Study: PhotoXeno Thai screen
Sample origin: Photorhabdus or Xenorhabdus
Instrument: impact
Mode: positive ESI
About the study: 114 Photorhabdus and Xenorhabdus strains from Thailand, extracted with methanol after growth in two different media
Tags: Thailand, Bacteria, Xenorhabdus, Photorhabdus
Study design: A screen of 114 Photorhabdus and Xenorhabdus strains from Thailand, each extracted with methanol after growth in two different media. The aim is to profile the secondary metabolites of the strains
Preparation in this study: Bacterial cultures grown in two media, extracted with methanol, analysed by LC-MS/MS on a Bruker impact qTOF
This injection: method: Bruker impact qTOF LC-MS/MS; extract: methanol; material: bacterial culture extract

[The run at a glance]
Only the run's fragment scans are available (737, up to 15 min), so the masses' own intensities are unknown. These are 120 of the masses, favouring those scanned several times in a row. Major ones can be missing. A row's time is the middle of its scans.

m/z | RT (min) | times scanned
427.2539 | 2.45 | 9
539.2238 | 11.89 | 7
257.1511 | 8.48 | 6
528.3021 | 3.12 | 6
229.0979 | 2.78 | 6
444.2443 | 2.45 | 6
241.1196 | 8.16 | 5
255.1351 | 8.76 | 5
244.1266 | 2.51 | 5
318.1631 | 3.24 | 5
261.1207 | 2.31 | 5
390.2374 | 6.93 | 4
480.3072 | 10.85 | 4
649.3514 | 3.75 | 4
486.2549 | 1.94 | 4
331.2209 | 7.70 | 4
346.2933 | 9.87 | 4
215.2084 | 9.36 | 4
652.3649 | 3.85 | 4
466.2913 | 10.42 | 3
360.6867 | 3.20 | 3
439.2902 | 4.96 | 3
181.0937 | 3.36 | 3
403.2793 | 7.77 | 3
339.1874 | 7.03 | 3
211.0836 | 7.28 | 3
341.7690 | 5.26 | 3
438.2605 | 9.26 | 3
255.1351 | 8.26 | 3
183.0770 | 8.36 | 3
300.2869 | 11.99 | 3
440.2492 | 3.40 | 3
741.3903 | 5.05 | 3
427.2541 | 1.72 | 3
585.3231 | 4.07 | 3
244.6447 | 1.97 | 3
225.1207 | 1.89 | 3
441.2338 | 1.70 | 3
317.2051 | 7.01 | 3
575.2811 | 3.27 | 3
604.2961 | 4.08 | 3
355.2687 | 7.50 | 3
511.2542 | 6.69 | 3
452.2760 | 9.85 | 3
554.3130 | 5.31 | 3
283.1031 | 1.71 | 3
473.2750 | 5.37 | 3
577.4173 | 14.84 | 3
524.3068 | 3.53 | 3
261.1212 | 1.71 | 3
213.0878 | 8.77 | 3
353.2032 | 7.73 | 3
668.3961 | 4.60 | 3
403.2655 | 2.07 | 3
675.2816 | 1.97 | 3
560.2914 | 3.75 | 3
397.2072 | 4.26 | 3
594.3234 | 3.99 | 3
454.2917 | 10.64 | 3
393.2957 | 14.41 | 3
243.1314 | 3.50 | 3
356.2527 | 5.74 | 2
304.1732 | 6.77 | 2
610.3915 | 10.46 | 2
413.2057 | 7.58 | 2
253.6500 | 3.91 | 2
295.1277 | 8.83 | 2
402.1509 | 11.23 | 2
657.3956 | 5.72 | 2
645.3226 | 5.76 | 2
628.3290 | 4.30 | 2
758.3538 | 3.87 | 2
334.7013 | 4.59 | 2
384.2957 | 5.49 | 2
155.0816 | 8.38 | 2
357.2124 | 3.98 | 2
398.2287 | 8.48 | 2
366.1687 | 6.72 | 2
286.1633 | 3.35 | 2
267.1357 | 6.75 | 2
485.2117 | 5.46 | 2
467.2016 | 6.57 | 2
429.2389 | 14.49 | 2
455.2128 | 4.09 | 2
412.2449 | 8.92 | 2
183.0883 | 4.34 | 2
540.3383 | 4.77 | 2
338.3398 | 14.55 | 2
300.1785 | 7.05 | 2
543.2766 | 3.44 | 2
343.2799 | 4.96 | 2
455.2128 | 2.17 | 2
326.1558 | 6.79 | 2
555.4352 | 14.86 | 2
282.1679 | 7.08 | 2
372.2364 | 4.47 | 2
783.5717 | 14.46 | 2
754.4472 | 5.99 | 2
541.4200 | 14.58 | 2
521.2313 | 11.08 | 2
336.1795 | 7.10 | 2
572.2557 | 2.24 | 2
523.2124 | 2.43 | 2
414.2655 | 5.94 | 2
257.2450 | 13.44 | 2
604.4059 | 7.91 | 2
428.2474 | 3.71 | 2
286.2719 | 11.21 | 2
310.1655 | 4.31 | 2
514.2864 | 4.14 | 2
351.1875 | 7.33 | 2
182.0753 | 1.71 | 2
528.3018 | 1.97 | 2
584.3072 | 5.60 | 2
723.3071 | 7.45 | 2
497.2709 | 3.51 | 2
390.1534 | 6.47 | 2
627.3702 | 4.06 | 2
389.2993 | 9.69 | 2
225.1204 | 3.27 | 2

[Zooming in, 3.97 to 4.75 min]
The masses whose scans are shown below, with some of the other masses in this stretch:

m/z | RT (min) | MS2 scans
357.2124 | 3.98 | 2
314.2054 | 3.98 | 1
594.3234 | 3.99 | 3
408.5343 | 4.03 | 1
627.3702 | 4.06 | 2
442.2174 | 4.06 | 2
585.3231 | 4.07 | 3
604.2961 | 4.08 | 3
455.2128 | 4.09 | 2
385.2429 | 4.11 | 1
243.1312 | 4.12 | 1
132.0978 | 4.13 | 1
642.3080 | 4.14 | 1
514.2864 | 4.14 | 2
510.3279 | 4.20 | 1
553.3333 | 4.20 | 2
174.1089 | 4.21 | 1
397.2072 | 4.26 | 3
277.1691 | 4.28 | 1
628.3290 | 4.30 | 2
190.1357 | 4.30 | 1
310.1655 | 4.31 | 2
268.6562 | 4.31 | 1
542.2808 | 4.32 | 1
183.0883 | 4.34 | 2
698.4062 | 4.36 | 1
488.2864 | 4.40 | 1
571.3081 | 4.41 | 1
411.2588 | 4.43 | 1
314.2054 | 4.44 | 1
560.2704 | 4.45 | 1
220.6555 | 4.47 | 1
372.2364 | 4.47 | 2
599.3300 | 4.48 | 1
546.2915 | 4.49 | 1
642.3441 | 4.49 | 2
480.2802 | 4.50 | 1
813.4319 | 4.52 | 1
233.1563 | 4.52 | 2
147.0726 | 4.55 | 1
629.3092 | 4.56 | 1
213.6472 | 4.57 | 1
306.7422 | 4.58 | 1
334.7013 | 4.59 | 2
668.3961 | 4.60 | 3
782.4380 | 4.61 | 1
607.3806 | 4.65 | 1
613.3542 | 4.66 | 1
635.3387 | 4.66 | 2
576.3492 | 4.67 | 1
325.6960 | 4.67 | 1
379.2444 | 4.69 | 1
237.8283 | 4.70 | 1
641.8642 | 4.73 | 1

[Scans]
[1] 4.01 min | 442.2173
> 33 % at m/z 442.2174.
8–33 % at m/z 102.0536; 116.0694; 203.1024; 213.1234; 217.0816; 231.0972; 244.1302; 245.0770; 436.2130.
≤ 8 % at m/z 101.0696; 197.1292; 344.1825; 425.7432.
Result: By mass alone: 116.0694 C5H10NO2+, 102.0536 C4H8NO2+, 101.0696 C4H9N2O+. No confident formula. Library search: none.

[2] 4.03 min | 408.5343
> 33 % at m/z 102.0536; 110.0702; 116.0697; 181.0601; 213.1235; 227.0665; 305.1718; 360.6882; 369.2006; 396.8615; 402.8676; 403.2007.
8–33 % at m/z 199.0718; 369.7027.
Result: By mass alone: 116.0697 C5H10NO2+, 102.0536 C4H8NO2+. No confident formula. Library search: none.

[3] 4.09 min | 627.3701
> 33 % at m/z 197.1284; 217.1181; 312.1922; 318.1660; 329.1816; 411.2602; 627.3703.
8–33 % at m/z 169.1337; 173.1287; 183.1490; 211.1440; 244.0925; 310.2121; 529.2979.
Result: [M+H]+ of C29H50N6O9; a weak lead is CCC(C)C(NC(=O)C1CCCN1C(=O)C(N)C(C)C)C(=O)NC(C(=O)N1CCCC1C(=O)NC(C(=O)O)C(C)O)C(C)O or something close to it. Class: Polypeptides.
Candidates for C29H50N6O9 [M+H]+, with the chance of each:
  CCC(C)C(NC(=O)C1CCCN1C(=O)C(N)C(C)C)C(=O)NC(C(=O)N1CCCC1C(=O)NC(C(=O)O)C(C)O)C(C)O: 26%
  CC(C)CC(NC(=O)C1CCCN1C(=O)C(N)C(C)C)C(=O)NC(C(=O)N1CCCC1C(=O)NC(C(=O)O)C(C)O)C(C)O (in silico): 6%
  not listed: 68%
Assigned peaks:
  169.1337 = C9H17N2O+
  173.1287 = C8H17N2O2+
  183.1490 = C10H19N2O+
  197.1284 = C10H17N2O2+
  211.1440 = C11H19N2O2+
  627.3703 = C29H51N6O9+ (precursor)

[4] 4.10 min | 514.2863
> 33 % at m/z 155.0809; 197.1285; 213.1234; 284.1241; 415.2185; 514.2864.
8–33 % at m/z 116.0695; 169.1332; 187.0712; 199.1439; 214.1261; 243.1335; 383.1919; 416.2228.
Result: Likely formula C23H39N5O8 ([M+H]+, ion C23H40N5O8+).
Assigned peaks:
  116.0695 = C5H10NO2+
  155.0809 = C7H11N2O2+
  169.1332 = C9H17N2O+
  187.0712 = C7H11N2O4+
  197.1285 = C10H17N2O2+
  199.1439 = C10H19N2O2+
  213.1234 = C10H17N2O3+
  243.1335 = C11H19N2O4+
  284.1241 = C12H18N3O5+
  415.2185 = C18H31N4O7+ loss of C5H9NO
  514.2864 = C23H40N5O8+ (precursor)

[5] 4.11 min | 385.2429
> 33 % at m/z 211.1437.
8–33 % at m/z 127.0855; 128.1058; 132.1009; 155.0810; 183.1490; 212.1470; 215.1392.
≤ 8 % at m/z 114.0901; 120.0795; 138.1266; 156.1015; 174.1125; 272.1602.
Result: Likely formula C18H32N4O5 ([M+H]+, ion C18H33N4O5+). Class: Polypeptides. A better scan would help confirm this.
Candidates for C18H32N4O5 [M+H]+, with the chance of each:
  CC(C)CC(N)C(=O)NCC(=O)N1CCCC1C(=O)NC(C(=O)O)C(C)C (in silico): 8%
  CCC(C)C(N)C(=O)NCC(=O)N1CCCC1C(=O)NC(C(=O)O)C(C)C (in silico): 6%
  not listed: 86%
Assigned peaks:
  127.0855 = C6H11N2O+
  128.1058 = C7H14NO+
  132.1009 = C6H14NO2+
  155.0810 = C7H11N2O2+
  174.1125 = C8H16NO3+
  183.1490 = C10H19N2O+
  211.1437 = C11H19N2O2+

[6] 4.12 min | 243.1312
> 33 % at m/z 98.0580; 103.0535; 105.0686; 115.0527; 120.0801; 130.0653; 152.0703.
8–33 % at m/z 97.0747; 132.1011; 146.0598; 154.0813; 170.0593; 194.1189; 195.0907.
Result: Likely formula C11H18N2O4 ([M+H]+, ion C11H19N2O4+). A better scan would help confirm this.
Candidates for C11H18N2O4 [M+H]+, with the chance of each:
  Pyroglutamylleucine, CC(C)CC(NC(=O)C1CCC(=O)N1)C(=O)O: 9%
  CC(C)CC1NC(=O)C(CCC(=O)O)NC1=O: 4%
  not listed: 87%
Assigned peaks:
  97.0747 = C5H9N2+
  98.0580 = C5H8NO+
  103.0535 = C8H7+
  105.0686 = C8H9+
  115.0527 = C9H7+
  130.0653 = C9H8N+
  132.1011 = C6H14NO2+
  146.0598 = C9H8NO+
  152.0703 = C8H10NO2+ loss of C3H9NO2

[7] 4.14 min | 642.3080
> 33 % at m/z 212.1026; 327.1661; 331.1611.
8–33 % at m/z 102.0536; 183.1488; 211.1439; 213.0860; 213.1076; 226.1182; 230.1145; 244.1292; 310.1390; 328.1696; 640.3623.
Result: Likely formula C27H43N7O11 ([M+H]+, ion C27H44N7O11+).
Assigned peaks:
  102.0536 = C4H8NO2+
  183.1488 = C10H19N2O+
  211.1439 = C11H19N2O2+
  212.1026 = C9H14N3O3+
  226.1182 = C10H16N3O3+

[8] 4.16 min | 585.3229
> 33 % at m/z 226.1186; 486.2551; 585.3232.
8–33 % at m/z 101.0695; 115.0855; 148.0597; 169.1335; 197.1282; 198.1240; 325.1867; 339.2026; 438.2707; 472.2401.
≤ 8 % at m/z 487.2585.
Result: [M+H]+ of C26H44N6O9; a weak lead is CC(C)CC(NC(=O)C(CCC(N)=O)NC(=O)C1CCCN1C(=O)C(N)C(C)C)C(=O)NC(CCC(=O)O)C(=O)O or something close to it. Class: Polypeptides.
Candidates for C26H44N6O9 [M+H]+, with the chance of each:
  CC(C)CC(NC(=O)C(CCC(N)=O)NC(=O)C1CCCN1C(=O)C(N)C(C)C)C(=O)NC(CCC(=O)O)C(=O)O: 22%
  CCC(C)C(NC(=O)C(CCC(N)=O)NC(=O)C1CCCN1C(=O)C(N)C(C)C)C(=O)NC(CCC(=O)O)C(=O)O (in silico): 4%
  not listed: 74%
Assigned peaks:
  101.0695 = C4H9N2O+
  115.0855 = C5H11N2O+
  169.1335 = C9H17N2O+
  197.1282 = C10H17N2O2+
  226.1186 = C10H16N3O3+
  486.2551 = C21H36N5O8+ loss of C5H9NO
  585.3232 = C26H45N6O9+ (precursor)

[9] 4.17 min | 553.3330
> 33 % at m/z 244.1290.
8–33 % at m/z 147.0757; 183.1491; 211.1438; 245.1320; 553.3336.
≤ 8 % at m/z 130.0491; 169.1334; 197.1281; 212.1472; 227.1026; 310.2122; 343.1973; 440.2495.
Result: [M+H]+ of C26H44N6O7; a weak lead is CC(C)CC(N)C(=O)N1CCCC1C(=O)NC(C(=O)N1CCCC1C(=O)NC(CCC(N)=O)C(=O)O)C(C)C or something close to it.
Assigned peaks:
  147.0757 = C5H11N2O3+
  183.1491 = C10H19N2O+
  211.1438 = C11H19N2O2+
  553.3336 = C26H45N6O7+ (precursor)

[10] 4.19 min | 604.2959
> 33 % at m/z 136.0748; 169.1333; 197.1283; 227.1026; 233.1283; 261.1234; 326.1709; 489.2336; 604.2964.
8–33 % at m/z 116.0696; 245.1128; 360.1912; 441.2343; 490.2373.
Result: Likely beta-casochemotide-1, CC(C)C(NC(=O)C1CCCN1C(=O)C(N)Cc1ccc(O)cc1)C(=O)NC(CCC(=O)O)C(=O)N1CCCC1C(=O)O or a close isomer (C29H41N5O9, [M+H]+). Class: Polypeptides.
Assigned peaks:
  116.0696 = C5H10NO2+
  136.0748 = C8H10NO+
  169.1333 = C9H17N2O+
  197.1283 = C10H17N2O2+
  233.1283 = C13H17N2O2+
  245.1128 = C10H17N2O5+
  489.2336 = C24H33N4O7+
  604.2964 = C29H42N5O9+ (precursor)

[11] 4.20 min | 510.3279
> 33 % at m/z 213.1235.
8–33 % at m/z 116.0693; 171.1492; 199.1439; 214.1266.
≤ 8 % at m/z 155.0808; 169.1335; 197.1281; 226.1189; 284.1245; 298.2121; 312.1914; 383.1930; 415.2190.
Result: Likely CC(C)C(N)C(=O)NC(C(=O)NC(C(=O)N1CCCC1C(=O)N1CCCC1C(=O)O)C(C)C)C(C)C or a close isomer (C25H43N5O6, [M+H]+). Class: Polypeptides.
Assigned peaks:
  116.0693 = C5H10NO2+
  155.0808 = C7H11N2O2+
  169.1335 = C9H17N2O+
  171.1492 = C9H19N2O+
  197.1281 = C10H17N2O2+
  199.1439 = C10H19N2O2+
  213.1235 = C10H17N2O3+
  284.1245 = C12H18N3O5+

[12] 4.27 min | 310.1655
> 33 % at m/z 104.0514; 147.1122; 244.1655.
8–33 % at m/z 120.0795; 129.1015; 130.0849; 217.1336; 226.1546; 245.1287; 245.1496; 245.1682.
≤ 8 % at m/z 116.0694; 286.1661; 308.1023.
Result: By mass alone: 116.0694 C5H10NO2+. No confident formula. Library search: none.

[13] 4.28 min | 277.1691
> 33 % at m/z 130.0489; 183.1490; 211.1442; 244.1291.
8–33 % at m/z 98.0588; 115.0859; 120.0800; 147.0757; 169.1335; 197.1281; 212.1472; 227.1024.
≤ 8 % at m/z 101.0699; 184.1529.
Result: By mass alone: 115.0859 C5H11N2O+, 101.0699 C4H9N2O+. No confident formula. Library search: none.

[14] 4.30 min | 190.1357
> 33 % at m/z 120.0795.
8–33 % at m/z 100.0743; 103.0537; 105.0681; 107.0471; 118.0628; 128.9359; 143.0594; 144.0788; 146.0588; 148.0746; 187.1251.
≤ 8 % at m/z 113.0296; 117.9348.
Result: No confident formula. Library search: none.

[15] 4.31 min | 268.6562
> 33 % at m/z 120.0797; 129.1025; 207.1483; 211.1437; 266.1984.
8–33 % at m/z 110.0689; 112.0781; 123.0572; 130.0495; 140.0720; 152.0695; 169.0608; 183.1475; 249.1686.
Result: No confident formula. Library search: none.

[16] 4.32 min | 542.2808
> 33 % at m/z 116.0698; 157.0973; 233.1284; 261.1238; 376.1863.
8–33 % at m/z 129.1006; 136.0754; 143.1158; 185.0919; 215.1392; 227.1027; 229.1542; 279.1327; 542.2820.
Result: By mass alone: 116.0698 C5H10NO2+. No confident formula. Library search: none.

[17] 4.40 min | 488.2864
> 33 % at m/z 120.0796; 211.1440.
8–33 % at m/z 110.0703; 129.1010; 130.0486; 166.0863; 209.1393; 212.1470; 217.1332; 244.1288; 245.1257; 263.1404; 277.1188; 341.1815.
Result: No confident formula. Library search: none.

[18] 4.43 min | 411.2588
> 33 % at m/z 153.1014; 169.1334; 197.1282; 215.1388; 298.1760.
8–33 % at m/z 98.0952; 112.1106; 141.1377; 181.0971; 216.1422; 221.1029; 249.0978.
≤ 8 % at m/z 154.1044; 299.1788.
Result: Likely formula C20H34N4O5 ([M+H]+, ion C20H35N4O5+).
Assigned peaks:
  98.0952 = C6H12N+
  112.1106 = C7H14N+
  141.1377 = C8H17N2+
  153.1014 = C8H13N2O+
  169.1334 = C9H17N2O+
  181.0971 = C9H13N2O2+
  197.1282 = C10H17N2O2+
  215.1388 = C10H19N2O3+
  221.1029 = C10H13N4O2+

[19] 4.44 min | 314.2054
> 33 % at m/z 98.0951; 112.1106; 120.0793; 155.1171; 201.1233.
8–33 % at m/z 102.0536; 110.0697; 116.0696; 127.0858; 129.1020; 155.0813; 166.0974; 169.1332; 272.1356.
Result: Tentative composition C15H28N3O4+.
Assigned peaks:
  98.0951 = C6H12N+
  102.0536 = C4H8NO2+
  110.0697 = C5H8N3+
  112.1106 = C7H14N+
  116.0696 = C5H10NO2+
  127.0858 = C6H11N2O+
  129.1020 = C6H13N2O+
  155.0813 = C7H11N2O2+
  155.1171 = C8H15N2O+
  166.0974 = C8H12N3O+
  169.1332 = C9H17N2O+
  201.1233 = C9H17N2O3+

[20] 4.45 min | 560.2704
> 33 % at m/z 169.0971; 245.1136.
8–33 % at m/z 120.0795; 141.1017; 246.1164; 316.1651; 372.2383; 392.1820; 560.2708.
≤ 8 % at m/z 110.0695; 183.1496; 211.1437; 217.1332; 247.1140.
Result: Likely CC(N)C(=O)N1CCCC1C(=O)NC(Cc1ccccc1)C(=O)N1CCCC1C(=O)NC(CCC(=O)O)C(=O)O or a close isomer (C27H37N5O8, [M+H]+). Class: Polypeptides.
Assigned peaks:
  110.0695 = C5H8N3+
  141.1017 = C7H13N2O+
  169.0971 = C8H13N2O2+
  183.1496 = C10H19N2O+
  211.1437 = C11H19N2O2+
  217.1332 = C13H17N2O+
  247.1140 = C11H19O6+
  560.2708 = C27H38N5O8+ (precursor)

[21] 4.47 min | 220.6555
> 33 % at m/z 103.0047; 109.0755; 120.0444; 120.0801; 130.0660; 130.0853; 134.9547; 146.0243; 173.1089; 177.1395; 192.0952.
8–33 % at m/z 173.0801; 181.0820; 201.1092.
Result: No confident formula. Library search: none.

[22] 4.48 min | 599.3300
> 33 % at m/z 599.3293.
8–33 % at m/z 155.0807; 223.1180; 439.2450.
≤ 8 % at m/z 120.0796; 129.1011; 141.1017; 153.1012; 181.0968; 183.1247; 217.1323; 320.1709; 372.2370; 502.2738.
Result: Likely formula C29H42N8O6 ([M+H]+, ion C29H43N8O6+).
Assigned peaks:
  129.1011 = C6H13N2O+
  141.1017 = C7H13N2O+
  153.1012 = C8H13N2O+
  155.0807 = C7H11N2O2+
  181.0968 = C9H13N2O2+
  217.1323 = C13H17N2O+
  502.2738 = C24H36N7O5+ loss of C5H7NO
  599.3293 = C29H43N8O6+ (precursor)

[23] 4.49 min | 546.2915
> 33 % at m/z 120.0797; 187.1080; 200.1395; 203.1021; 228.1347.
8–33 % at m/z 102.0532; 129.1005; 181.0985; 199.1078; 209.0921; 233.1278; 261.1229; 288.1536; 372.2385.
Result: Likely formula C27H39N5O7 ([M+H]+, ion C27H40N5O7+). A better scan would help confirm this.
Assigned peaks:
  129.1005 = C6H13N2O+
  181.0985 = C14H13+
  187.1080 = C8H15N2O3+
  199.1078 = C9H15N2O3+
  203.1021 = C8H15N2O4+
  209.0921 = C10H13N2O3+
  233.1278 = C13H17N2O2+
  288.1536 = C12H22N3O5+

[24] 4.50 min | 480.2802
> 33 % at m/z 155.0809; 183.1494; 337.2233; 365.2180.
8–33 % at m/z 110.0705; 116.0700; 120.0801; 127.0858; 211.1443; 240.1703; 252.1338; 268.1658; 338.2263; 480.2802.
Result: [M+H]+ of C23H37N5O6; a weak lead is CCC(C)C(NC(=O)C1CCCN1C(=O)CNC(=O)C1CCCN1)C(=O)N1CCCC1C(=O)O or something close to it. Class: Polypeptides.
Assigned peaks:
  110.0705 = C5H8N3+
  116.0700 = C5H10NO2+
  127.0858 = C6H11N2O+
  155.0809 = C7H11N2O2+
  183.1494 = C10H19N2O+
  211.1443 = C11H19N2O2+
  240.1703 = C12H22N3O2+
  365.2180 = C18H29N4O4+
  480.2802 = C23H38N5O6+ (precursor)

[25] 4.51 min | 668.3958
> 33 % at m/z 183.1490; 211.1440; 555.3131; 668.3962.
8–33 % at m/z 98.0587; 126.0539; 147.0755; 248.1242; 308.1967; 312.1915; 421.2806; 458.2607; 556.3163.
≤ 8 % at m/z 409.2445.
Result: [M+H]+ of C31H53N7O9; a weak lead is CCC(C)C(N)C(=O)N1CCCC1C(=O)N1CCCC1C(=O)NC(CC(C)C)C(=O)NC(C(=O)NC(CCC(N)=O)C(=O)O)C(C)O or something close to it. Class: Polypeptides.
Candidates for C31H53N7O9 [M+H]+, with the chance of each:
  CCC(C)C(N)C(=O)N1CCCC1C(=O)N1CCCC1C(=O)NC(CC(C)C)C(=O)NC(C(=O)NC(CCC(N)=O)C(=O)O)C(C)O: 37%
  CCC(C)C(N)C(=O)N1CCCC1C(=O)N1CCCC1C(=O)NC(C(=O)NC(C(=O)NC(CCC(N)=O)C(=O)O)C(C)O)C(C)CC (in silico): 3%
  not listed: 60%
Assigned peaks:
  98.0587 = C5H8NO+
  126.0539 = C6H8NO2+
  147.0755 = C5H11N2O3+
  183.1490 = C10H19N2O+
  211.1440 = C11H19N2O2+
  668.3962 = C31H54N7O9+ (precursor)

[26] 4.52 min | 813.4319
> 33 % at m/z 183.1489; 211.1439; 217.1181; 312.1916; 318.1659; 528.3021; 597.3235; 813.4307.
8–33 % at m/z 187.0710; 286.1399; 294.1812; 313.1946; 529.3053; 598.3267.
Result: Likely formula C36H60N8O13 ([M+H]+, ion C36H61N8O13+). A better scan would help confirm this.
Assigned peaks:
  183.1489 = C10H19N2O+
  211.1439 = C11H19N2O2+
  813.4307 = C36H61N8O13+ (precursor)

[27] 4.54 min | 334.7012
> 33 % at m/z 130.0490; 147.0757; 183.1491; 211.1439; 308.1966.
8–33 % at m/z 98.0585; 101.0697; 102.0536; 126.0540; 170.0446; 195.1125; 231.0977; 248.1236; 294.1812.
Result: By mass alone: 102.0536 C4H8NO2+, 101.0697 C4H9N2O+. No confident formula. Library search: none.

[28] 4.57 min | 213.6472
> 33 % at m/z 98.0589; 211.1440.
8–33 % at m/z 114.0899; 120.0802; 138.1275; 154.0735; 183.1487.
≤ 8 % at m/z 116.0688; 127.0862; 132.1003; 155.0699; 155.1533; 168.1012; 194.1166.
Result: No confident formula. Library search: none.

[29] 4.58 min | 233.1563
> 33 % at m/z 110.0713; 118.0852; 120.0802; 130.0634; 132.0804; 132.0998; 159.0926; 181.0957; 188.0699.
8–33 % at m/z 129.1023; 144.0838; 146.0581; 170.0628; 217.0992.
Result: No confident formula. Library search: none.

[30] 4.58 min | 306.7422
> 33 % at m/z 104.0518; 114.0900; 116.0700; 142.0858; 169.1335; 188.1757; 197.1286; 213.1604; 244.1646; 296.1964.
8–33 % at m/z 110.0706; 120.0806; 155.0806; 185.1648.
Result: No confident formula. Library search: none.

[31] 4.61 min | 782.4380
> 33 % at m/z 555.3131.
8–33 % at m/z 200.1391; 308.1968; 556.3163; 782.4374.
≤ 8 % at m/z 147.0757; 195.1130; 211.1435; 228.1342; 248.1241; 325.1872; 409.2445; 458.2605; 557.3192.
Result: [M+H]+ of C35H59N9O11; a weak lead is CCC(C)C(NC(=O)C(N)CC(N)=O)C(=O)N1CCCC1C(=O)N1CCCC1C(=O)NC(CC(C)C)C(=O)NC(C(=O)NC(CCC(N)=O)C(=O)O)C(C)O or something close to it. Class: Polypeptides.
Candidates for C35H59N9O11 [M+H]+, with the chance of each:
  CCC(C)C(NC(=O)C(N)CC(N)=O)C(=O)N1CCCC1C(=O)N1CCCC1C(=O)NC(CC(C)C)C(=O)NC(C(=O)NC(CCC(N)=O)C(=O)O)C(C)O: 26%
  not listed: 74%
Assigned peaks:
  200.1391 = C9H18N3O2+
  228.1342 = C10H18N3O3+
  782.4374 = C35H60N9O11+ (precursor)

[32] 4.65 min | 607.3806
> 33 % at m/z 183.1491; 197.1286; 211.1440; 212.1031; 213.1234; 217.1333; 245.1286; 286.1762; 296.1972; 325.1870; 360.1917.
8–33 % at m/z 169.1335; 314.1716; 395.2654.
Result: [M+H]+ of C30H50N6O7; a weak lead is CC(C)C(NC(=O)C1CCCN1)C(=O)NC(C(=O)NC(C(=O)N1CCCC1C(=O)N1CCCC1C(=O)O)C(C)C)C(C)C or something close to it. Class: Polypeptides.
Candidates for C30H50N6O7 [M+H]+, with the chance of each:
  CC(C)C(NC(=O)C1CCCN1)C(=O)NC(C(=O)NC(C(=O)N1CCCC1C(=O)N1CCCC1C(=O)O)C(C)C)C(C)C: 21%
  CC(C)C(N)C(=O)N1CCCC1C(=O)NC(C(=O)NC(C(=O)N1CCCC1C(=O)N1CCCC1C(=O)O)C(C)C)C(C)C (in silico): 6%
  not listed: 73%
Assigned peaks:
  169.1335 = C9H17N2O+
  183.1491 = C10H19N2O+
  197.1286 = C10H17N2O2+
  211.1440 = C11H19N2O2+
  213.1234 = C10H17N2O3+
  217.1333 = C13H17N2O+
  360.1917 = C19H26N3O4+

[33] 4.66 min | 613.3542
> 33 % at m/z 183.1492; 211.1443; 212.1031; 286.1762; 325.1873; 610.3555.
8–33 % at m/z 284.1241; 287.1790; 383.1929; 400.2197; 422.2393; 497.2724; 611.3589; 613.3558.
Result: Likely formula C28H48N6O9 ([M+H]+, ion C28H49N6O9+). A better scan would help confirm this.
Assigned peaks:
  183.1492 = C10H19N2O+
  211.1443 = C11H19N2O2+
  383.1929 = C17H27N4O6+
  400.2197 = C17H30N5O6+
  613.3558 = C28H49N6O9+ (precursor)

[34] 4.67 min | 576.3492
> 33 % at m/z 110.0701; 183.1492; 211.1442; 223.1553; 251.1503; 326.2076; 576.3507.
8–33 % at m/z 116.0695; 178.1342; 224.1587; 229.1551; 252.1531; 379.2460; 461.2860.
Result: Likely formula C28H45N7O6 ([M+H]+, ion C28H46N7O6+). Class: Polypeptides.
Candidates for C28H45N7O6 [M+H]+, with the chance of each:
  CC(C)CC(NC(=O)C1CCCN1C(=O)C(CC(C)C)NC(=O)C(N)Cc1cnc[nH]1)C(=O)N1CCCC1C(=O)O: 13%
  CCC(C)C(NC(=O)C1CCCN1C(=O)C(NC(=O)C(N)Cc1cnc[nH]1)C(C)CC)C(=O)N1CCCC1C(=O)O (in silico): 4%
  CCC(C)C(NC(=O)C(N)Cc1cnc[nH]1)C(=O)N1CCCC1C(=O)NC(CC(C)C)C(=O)N1CCCC1C(=O)O (in silico): 3%
  not listed: 80%
Assigned peaks:
  110.0701 = C5H8N3+
  116.0695 = C5H10NO2+
  183.1492 = C10H19N2O+
  211.1442 = C11H19N2O2+
  576.3507 = C28H46N7O6+ (precursor)

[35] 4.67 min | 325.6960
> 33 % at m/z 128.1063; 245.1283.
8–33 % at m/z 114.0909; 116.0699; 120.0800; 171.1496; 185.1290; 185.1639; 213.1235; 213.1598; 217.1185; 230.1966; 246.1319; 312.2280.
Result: By mass alone: 116.0699 C5H10NO2+. No confident formula. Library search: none.

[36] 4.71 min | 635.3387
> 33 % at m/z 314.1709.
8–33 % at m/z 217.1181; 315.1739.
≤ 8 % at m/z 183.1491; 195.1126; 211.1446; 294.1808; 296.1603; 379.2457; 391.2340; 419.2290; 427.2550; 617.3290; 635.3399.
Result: Appears at about the same time as scan 33, and together they fit one molecule, C28H48N6O9, as [M+H]+ there and [M+Na]+ here. From this scan alone: Likely formula C30H46N6O9 ([M+H]+, ion C30H47N6O9+). Class: Polypeptides.
Candidates for C30H46N6O9 [M+H]+, with the chance of each:
  CC(C)CC(NC(=O)C1CCCN1C(=O)C1CCC(=O)N1)C(=O)N1CCCC1C(=O)N1CCCC1C(=O)NC(C(=O)O)C(C)O (in silico): 13%
  CCC(C)C(NC(=O)C1CCCN1C(=O)C1CCC(=O)N1)C(=O)N1CCCC1C(=O)N1CCCC1C(=O)NC(C(=O)O)C(C)O (in silico): 3%
  not listed: 84%

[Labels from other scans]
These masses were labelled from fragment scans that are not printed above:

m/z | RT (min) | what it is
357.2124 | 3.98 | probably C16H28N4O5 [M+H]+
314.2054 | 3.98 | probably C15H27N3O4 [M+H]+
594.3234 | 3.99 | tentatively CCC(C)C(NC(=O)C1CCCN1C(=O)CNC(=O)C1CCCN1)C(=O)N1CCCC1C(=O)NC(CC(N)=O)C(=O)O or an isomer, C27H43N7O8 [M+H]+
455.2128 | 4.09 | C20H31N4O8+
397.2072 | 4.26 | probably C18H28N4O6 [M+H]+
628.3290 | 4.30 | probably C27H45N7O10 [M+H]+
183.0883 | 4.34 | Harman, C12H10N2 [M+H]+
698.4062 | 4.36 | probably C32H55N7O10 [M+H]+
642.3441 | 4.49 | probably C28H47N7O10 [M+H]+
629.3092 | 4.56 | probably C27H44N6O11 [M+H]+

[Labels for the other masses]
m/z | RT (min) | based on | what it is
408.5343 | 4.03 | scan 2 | unlabelled
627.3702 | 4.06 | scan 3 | tentatively CCC(C)C(NC(=O)C1CCCN1C(=O)C(N)C(C)C)C(=O)NC(C(=O)N1CCCC1C(=O)NC(C(=O)O)C(C)O)C(C)O or an isomer, C29H50N6O9 [M+H]+
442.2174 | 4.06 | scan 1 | unlabelled
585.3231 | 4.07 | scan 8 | tentatively CC(C)CC(NC(=O)C(CCC(N)=O)NC(=O)C1CCCN1C(=O)C(N)C(C)C)C(=O)NC(CCC(=O)O)C(=O)O or an isomer, C26H44N6O9 [M+H]+
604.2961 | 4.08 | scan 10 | likely beta-casochemotide-1 or an isomer, C29H41N5O9 [M+H]+
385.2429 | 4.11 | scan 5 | probably C18H32N4O5 [M+H]+
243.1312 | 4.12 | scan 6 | probably C11H18N2O4 [M+H]+
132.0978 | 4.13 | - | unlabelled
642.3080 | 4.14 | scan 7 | probably C27H43N7O11 [M+H]+
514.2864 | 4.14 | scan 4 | probably C23H39N5O8 [M+H]+
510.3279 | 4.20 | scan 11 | likely CC(C)C(N)C(=O)NC(C(=O)NC(C(=O)N1CCCC1C(=O)N1CCCC1C(=O)O)C(C)C)C(C)C or an isomer, C25H43N5O6 [M+H]+
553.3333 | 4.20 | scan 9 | tentatively CC(C)CC(N)C(=O)N1CCCC1C(=O)NC(C(=O)N1CCCC1C(=O)NC(CCC(N)=O)C(=O)O)C(C)C or an isomer, C26H44N6O7 [M+H]+
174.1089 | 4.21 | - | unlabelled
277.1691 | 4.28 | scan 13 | unlabelled
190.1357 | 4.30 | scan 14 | unlabelled
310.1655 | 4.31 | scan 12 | unlabelled
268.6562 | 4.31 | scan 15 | unlabelled
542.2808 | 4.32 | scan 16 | unlabelled
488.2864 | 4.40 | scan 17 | unlabelled
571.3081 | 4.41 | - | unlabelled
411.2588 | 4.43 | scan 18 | probably C20H34N4O5 [M+H]+
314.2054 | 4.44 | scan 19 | tentatively C15H28N3O4+
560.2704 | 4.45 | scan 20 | likely CC(N)C(=O)N1CCCC1C(=O)NC(Cc1ccccc1)C(=O)N1CCCC1C(=O)NC(CCC(=O)O)C(=O)O or an isomer, C27H37N5O8 [M+H]+
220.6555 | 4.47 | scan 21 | unlabelled
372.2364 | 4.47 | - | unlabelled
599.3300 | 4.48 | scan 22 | probably C29H42N8O6 [M+H]+
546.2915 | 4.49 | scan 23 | probably C27H39N5O7 [M+H]+
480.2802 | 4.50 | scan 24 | tentatively CCC(C)C(NC(=O)C1CCCN1C(=O)CNC(=O)C1CCCN1)C(=O)N1CCCC1C(=O)O or an isomer, C23H37N5O6 [M+H]+
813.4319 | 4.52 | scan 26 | probably C36H60N8O13 [M+H]+
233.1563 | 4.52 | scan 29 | unlabelled
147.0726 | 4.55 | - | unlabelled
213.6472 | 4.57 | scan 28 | unlabelled
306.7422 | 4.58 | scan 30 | unlabelled
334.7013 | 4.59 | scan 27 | unlabelled
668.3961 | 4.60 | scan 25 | tentatively CCC(C)C(N)C(=O)N1CCCC1C(=O)N1CCCC1C(=O)NC(CC(C)C)C(=O)NC(C(=O)NC(CCC(N)=O)C(=O)O)C(C)O or an isomer, C31H53N7O9 [M+H]+
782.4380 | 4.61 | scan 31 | tentatively CCC(C)C(NC(=O)C(N)CC(N)=O)C(=O)N1CCCC1C(=O)N1CCCC1C(=O)NC(CC(C)C)C(=O)NC(C(=O)NC(CCC(N)=O)C(=O)O)C(C)O or an isomer, C35H59N9O11 [M+H]+
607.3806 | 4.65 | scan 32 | tentatively CC(C)C(NC(=O)C1CCCN1)C(=O)NC(C(=O)NC(C(=O)N1CCCC1C(=O)N1CCCC1C(=O)O)C(C)C)C(C)C or an isomer, C30H50N6O7 [M+H]+
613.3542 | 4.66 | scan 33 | probably C28H48N6O9 [M+H]+
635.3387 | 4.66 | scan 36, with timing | probably C30H46N6O9 [M+H]+, though it may just be [M+Na]+ of the molecule that gives 613.3542 (C28H48N6O9)
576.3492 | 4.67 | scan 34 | probably C28H45N7O6 [M+H]+
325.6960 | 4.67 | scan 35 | unlabelled
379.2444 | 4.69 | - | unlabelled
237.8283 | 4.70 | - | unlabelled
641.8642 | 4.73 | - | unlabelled